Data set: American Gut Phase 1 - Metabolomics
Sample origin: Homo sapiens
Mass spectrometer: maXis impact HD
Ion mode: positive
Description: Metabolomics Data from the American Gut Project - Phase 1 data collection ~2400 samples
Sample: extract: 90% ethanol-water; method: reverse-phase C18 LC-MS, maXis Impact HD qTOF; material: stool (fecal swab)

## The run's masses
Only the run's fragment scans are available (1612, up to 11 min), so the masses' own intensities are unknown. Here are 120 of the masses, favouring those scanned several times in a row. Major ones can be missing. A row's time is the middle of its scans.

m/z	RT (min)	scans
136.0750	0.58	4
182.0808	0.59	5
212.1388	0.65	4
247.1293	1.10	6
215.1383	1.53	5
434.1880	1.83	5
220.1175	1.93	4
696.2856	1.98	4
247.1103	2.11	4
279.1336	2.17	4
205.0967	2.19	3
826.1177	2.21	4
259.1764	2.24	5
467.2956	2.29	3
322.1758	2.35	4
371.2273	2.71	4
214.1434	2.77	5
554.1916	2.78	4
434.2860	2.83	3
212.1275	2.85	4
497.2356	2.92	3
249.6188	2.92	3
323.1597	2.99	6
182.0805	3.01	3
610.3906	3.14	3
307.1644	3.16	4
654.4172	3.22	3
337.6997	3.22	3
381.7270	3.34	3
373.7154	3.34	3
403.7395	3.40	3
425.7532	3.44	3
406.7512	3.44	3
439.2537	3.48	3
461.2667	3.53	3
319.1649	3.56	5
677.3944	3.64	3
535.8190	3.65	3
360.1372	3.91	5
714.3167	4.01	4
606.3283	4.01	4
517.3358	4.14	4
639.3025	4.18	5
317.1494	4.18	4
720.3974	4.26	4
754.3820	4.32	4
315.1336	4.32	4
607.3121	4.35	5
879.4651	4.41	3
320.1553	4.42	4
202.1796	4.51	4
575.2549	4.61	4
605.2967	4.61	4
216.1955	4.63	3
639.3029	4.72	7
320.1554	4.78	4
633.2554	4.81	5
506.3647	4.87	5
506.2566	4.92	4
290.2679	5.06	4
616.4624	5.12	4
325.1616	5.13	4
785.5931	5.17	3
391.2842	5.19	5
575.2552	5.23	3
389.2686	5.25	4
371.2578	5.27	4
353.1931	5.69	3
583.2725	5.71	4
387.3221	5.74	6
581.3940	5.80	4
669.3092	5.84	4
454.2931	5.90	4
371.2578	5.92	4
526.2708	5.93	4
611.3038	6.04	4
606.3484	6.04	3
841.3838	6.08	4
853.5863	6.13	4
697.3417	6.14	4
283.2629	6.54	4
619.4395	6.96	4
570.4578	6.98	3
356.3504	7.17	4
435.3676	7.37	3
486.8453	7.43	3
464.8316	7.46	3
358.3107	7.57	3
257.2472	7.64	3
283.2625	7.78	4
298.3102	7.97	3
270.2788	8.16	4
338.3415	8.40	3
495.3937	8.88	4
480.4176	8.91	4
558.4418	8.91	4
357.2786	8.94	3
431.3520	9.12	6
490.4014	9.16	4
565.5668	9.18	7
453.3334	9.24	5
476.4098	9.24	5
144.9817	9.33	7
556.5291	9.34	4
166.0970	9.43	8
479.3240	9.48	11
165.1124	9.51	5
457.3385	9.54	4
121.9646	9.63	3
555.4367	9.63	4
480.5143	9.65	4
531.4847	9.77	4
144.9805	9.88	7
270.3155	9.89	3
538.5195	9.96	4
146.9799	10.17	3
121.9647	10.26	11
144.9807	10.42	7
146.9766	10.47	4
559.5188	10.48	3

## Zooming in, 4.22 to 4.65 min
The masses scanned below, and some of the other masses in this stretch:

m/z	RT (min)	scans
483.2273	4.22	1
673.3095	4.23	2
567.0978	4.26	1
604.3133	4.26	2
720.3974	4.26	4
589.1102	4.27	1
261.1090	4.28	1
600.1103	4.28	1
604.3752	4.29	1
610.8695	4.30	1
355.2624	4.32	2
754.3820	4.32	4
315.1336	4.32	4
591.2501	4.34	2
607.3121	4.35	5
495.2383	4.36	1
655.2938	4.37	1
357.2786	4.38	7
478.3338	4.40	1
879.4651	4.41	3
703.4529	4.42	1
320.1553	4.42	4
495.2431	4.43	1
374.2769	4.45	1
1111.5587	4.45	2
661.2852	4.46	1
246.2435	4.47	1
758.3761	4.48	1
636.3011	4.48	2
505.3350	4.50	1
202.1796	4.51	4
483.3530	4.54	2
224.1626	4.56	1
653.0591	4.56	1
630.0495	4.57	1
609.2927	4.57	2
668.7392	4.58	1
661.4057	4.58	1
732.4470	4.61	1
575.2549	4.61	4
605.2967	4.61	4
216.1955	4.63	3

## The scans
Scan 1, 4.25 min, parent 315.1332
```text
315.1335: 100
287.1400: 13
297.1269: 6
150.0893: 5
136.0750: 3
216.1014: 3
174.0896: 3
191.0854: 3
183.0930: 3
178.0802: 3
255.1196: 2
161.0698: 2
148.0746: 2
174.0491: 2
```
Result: Fragment formulas: 287.1400 C16H19N2O3+, 216.1014 C13H14NO2+, 191.0854 C15H11+, 136.0750 C8H10NO+. Ion formula probably C17H19N2O4+.

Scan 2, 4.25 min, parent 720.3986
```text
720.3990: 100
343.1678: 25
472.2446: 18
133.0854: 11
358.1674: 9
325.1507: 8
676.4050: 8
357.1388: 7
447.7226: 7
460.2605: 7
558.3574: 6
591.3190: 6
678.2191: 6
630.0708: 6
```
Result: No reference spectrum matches. No confident formula. Precursor loses CO2 to 676.4050.

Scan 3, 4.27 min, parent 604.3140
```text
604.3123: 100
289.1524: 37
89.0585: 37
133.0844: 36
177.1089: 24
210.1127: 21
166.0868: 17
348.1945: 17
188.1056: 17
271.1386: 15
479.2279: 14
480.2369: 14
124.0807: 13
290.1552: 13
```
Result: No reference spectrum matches. No confident formula. By mass alone: 166.0868 C9H12NO2+, 89.0585 C4H9O2+.

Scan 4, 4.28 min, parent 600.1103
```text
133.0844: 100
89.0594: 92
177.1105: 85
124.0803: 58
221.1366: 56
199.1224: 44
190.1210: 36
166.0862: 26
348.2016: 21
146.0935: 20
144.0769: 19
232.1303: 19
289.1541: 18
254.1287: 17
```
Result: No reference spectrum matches. No confident formula. By mass alone: 89.0594 C4H9O2+.

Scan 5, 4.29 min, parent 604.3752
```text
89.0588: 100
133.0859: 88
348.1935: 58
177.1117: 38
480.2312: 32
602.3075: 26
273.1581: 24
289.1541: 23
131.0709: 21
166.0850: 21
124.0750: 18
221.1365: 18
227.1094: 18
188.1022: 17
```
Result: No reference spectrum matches. No confident formula. By mass alone: 133.0859 C6H13O3+, 131.0709 C6H11O3+, 89.0588 C4H9O2+.

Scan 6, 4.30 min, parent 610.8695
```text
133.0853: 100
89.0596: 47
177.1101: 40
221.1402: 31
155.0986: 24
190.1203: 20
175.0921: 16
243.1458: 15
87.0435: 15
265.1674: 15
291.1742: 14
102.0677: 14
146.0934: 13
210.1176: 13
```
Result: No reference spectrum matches. No confident formula. By mass alone: 89.0596 C4H9O2+, 87.0435 C4H7O2+.

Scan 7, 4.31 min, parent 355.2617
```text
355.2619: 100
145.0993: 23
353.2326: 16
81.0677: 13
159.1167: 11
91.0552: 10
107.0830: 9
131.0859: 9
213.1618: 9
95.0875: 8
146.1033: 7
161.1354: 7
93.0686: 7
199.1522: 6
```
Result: Ion formula probably C24H35O2+.

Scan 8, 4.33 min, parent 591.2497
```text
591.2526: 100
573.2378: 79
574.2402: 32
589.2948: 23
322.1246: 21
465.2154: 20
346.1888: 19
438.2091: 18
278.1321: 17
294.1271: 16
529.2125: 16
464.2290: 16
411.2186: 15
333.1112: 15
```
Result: Ion formula probably C33H36FN2O7+. A better scan would help confirm this.

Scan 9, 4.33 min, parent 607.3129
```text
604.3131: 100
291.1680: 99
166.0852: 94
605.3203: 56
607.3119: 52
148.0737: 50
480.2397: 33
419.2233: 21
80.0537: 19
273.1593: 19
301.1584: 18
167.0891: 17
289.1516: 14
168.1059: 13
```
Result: Ion C33H43N4O7+, likely [M+H]+ of C33H42N4O7; structure open. Likely class: Tetrapyrroles and derivatives. A better scan would help confirm this.

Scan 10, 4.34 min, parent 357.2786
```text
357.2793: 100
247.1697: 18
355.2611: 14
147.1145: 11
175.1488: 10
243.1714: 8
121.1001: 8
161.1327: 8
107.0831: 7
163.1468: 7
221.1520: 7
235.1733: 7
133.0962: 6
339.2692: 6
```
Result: Composition C24H37O2+; not identified further.

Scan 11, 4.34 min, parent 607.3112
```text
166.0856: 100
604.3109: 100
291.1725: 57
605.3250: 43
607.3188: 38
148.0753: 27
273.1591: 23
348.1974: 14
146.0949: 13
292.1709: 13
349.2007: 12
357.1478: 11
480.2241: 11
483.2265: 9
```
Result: Ion C33H43N4O7+, likely [M+H]+ of C33H42N4O7; structure open. A better scan would help confirm this.

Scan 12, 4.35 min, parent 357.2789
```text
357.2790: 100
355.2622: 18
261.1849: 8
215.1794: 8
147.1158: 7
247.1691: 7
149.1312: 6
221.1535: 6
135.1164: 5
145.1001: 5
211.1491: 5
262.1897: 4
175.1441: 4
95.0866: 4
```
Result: Composition C24H37O2+; not identified further.

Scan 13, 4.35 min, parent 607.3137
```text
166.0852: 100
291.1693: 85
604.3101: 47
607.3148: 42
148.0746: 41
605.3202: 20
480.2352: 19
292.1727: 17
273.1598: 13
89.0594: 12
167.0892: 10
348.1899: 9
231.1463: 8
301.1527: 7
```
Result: Ion C33H43N4O7+, likely [M+H]+ of C33H42N4O7; structure open. Likely class: Tetrapyrroles and derivatives. A better scan would help confirm this.

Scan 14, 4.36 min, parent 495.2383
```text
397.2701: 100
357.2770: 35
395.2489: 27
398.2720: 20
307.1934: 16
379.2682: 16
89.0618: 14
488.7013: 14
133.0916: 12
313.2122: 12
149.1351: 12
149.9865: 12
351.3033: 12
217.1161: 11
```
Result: Ion formula probably C24H40NaO7S+.

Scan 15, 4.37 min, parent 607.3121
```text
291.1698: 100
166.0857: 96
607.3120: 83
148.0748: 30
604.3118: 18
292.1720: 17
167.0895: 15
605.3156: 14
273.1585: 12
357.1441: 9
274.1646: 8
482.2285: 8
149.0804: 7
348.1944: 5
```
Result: Ion C33H43N4O7+, likely [M+H]+ of C33H42N4O7; structure open. Likely class: Tetrapyrroles and derivatives.

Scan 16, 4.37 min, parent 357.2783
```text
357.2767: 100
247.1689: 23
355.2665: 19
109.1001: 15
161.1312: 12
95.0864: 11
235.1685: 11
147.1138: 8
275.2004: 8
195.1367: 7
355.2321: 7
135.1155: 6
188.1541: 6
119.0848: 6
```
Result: Composition C24H37O2+; not identified further.

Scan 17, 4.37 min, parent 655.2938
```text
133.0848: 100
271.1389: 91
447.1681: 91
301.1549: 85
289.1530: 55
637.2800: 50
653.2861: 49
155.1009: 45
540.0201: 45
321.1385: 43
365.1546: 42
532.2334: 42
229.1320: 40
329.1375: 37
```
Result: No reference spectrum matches. Candidate ion formulas, none certain: C34H41F2N4O7+, score 0.08. Precursor loses H2O to 637.2800.

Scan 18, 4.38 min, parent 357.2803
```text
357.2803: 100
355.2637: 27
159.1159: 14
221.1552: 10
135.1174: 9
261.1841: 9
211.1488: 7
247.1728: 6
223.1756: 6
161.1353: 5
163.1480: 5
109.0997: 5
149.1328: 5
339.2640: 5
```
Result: Peaks explained: 261.1841 C17H25O2+, 211.1488 C16H19+, 159.1159 C12H15+, 135.1174 C10H15+. Ion formula probably C24H37O2+.

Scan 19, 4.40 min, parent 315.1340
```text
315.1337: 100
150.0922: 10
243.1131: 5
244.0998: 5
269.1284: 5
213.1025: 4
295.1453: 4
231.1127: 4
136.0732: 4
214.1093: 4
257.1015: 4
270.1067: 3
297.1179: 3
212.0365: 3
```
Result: Ion formula probably C17H19N2O4+.

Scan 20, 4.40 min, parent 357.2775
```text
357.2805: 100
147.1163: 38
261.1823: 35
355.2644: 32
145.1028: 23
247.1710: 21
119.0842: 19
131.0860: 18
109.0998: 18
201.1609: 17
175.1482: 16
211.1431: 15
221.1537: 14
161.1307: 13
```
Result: Ion formula probably C24H37O2+.

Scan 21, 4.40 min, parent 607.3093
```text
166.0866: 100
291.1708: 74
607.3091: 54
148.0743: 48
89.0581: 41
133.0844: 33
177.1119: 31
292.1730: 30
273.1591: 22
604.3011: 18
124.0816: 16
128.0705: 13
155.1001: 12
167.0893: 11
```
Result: Ion formula probably C33H43N4O7+. A better scan would help confirm this.

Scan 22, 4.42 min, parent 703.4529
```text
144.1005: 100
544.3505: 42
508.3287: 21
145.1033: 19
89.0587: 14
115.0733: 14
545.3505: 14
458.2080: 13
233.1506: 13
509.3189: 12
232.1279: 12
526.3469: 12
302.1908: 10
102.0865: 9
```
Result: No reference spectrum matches. No confident formula. By mass alone: 89.0587 C4H9O2+.

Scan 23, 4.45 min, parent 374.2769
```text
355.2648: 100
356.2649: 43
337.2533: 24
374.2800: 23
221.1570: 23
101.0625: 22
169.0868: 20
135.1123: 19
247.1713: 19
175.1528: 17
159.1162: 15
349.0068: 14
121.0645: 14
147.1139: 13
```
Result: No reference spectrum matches. No confident formula. Precursor loses H2O to 356.2649. By mass alone: 159.1162 C12H15+, 135.1123 C5H15N2O2+.

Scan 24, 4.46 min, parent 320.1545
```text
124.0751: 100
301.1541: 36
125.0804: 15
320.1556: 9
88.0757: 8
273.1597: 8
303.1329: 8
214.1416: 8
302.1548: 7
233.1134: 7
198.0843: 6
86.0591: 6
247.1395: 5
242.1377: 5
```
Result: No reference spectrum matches. No confident formula. By mass alone: 88.0757 C4H10NO+, 86.0591 C4H8NO+.

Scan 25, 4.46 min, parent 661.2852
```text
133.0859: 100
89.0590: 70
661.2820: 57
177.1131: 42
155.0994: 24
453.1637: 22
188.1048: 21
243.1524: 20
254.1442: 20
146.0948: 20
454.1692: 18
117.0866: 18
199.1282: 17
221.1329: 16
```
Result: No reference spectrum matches. No confident formula. By mass alone: 133.0859 C6H13O3+, 89.0590 C4H9O2+.

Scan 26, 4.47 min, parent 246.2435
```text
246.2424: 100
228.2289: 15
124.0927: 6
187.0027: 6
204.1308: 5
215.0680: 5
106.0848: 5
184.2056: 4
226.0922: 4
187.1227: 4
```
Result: Ion C14H32NO2+, likely [M+H]+ of C14H31NO2; structure open.

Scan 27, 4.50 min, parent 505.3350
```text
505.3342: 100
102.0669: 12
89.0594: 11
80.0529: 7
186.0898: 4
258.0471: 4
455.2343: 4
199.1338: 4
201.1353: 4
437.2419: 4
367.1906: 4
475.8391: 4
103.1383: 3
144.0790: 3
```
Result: Ion formula probably C24H50NaO9+. This ion alone may not settle the call.

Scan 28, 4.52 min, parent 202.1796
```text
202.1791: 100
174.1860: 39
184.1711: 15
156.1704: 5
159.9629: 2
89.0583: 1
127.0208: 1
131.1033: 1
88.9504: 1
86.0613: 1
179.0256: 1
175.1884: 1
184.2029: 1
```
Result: Composition C11H24NO2+; not identified further. A better scan would help confirm this.

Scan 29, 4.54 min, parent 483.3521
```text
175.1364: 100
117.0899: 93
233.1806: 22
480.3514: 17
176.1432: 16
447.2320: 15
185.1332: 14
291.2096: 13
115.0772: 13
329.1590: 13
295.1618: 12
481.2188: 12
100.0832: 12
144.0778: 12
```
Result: Fragments: 185.1332 C14H17+, 117.0899 C6H13O2+. Composition C24H51O9+; not identified further. Much of the strong signal is not assigned to this ion.

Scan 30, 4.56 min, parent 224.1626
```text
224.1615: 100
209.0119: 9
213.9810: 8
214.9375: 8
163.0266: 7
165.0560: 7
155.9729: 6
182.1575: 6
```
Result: Ion formula probably C11H23NNaO2+. This ion alone may not settle the call.

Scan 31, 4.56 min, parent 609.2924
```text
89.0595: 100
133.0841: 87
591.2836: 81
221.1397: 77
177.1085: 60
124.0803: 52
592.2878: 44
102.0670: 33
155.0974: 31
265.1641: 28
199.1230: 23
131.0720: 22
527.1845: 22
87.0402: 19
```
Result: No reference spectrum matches. No confident formula. Precursor loses H2O to 591.2836. By mass alone: 89.0595 C4H9O2+.

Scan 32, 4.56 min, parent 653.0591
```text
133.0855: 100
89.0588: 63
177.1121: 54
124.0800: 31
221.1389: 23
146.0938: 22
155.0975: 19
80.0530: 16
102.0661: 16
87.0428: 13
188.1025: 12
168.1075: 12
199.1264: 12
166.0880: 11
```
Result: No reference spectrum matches. No confident formula. By mass alone: 89.0588 C4H9O2+.

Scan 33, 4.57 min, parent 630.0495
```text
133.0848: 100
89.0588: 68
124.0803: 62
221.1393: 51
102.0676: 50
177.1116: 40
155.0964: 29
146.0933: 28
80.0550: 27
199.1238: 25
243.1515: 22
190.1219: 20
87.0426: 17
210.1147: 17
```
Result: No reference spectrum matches. No confident formula. By mass alone: 89.0588 C4H9O2+.

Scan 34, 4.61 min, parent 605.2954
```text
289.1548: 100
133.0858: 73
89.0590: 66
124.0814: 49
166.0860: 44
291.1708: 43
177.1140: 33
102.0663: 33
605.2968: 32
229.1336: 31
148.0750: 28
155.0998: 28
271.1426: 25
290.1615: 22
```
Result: Ion C33H41N4O7+, likely [M+H]+ of C33H40N4O7; structure open. A better scan would help confirm this.

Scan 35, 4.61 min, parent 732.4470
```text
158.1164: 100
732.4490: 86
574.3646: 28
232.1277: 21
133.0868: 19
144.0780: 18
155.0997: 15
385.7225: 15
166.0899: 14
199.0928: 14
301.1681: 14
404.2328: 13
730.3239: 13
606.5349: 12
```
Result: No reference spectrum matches. No confident formula.

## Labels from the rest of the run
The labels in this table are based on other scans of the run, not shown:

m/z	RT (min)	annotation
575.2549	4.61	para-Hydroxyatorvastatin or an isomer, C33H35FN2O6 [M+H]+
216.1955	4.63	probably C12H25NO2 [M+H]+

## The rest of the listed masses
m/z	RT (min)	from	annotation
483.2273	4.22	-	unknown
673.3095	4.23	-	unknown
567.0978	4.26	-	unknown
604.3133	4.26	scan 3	unknown
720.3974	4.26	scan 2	unknown
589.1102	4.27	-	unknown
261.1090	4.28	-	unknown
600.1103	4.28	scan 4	unknown
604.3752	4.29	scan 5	unknown
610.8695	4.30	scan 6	unknown
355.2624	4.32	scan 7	tentatively C24H35O2+
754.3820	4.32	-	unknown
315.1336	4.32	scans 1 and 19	tentatively C17H19N2O4+
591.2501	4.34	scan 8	tentatively C33H36FN2O7+
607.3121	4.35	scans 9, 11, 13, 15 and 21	probably C33H42N4O7 [M+H]+
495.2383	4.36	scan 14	tentatively C24H40NaO7S+
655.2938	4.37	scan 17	unknown
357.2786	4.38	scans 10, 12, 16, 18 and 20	probably C24H37O2+
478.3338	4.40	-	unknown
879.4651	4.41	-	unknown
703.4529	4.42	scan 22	unknown
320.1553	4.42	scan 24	unknown
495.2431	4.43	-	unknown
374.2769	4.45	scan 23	unknown
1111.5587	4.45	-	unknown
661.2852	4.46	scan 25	unknown
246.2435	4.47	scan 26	probably C14H31NO2 [M+H]+
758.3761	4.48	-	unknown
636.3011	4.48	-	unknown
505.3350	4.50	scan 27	tentatively C24H50NaO9+
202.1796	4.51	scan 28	probably C11H24NO2+
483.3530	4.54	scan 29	probably C24H51O9+ (the spectrum may be mixed)
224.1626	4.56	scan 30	tentatively C11H23NNaO2+
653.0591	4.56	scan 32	unknown
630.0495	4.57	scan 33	unknown
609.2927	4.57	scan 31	unknown
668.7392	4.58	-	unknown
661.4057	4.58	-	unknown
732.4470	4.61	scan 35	unknown
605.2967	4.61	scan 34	probably C33H40N4O7 [M+H]+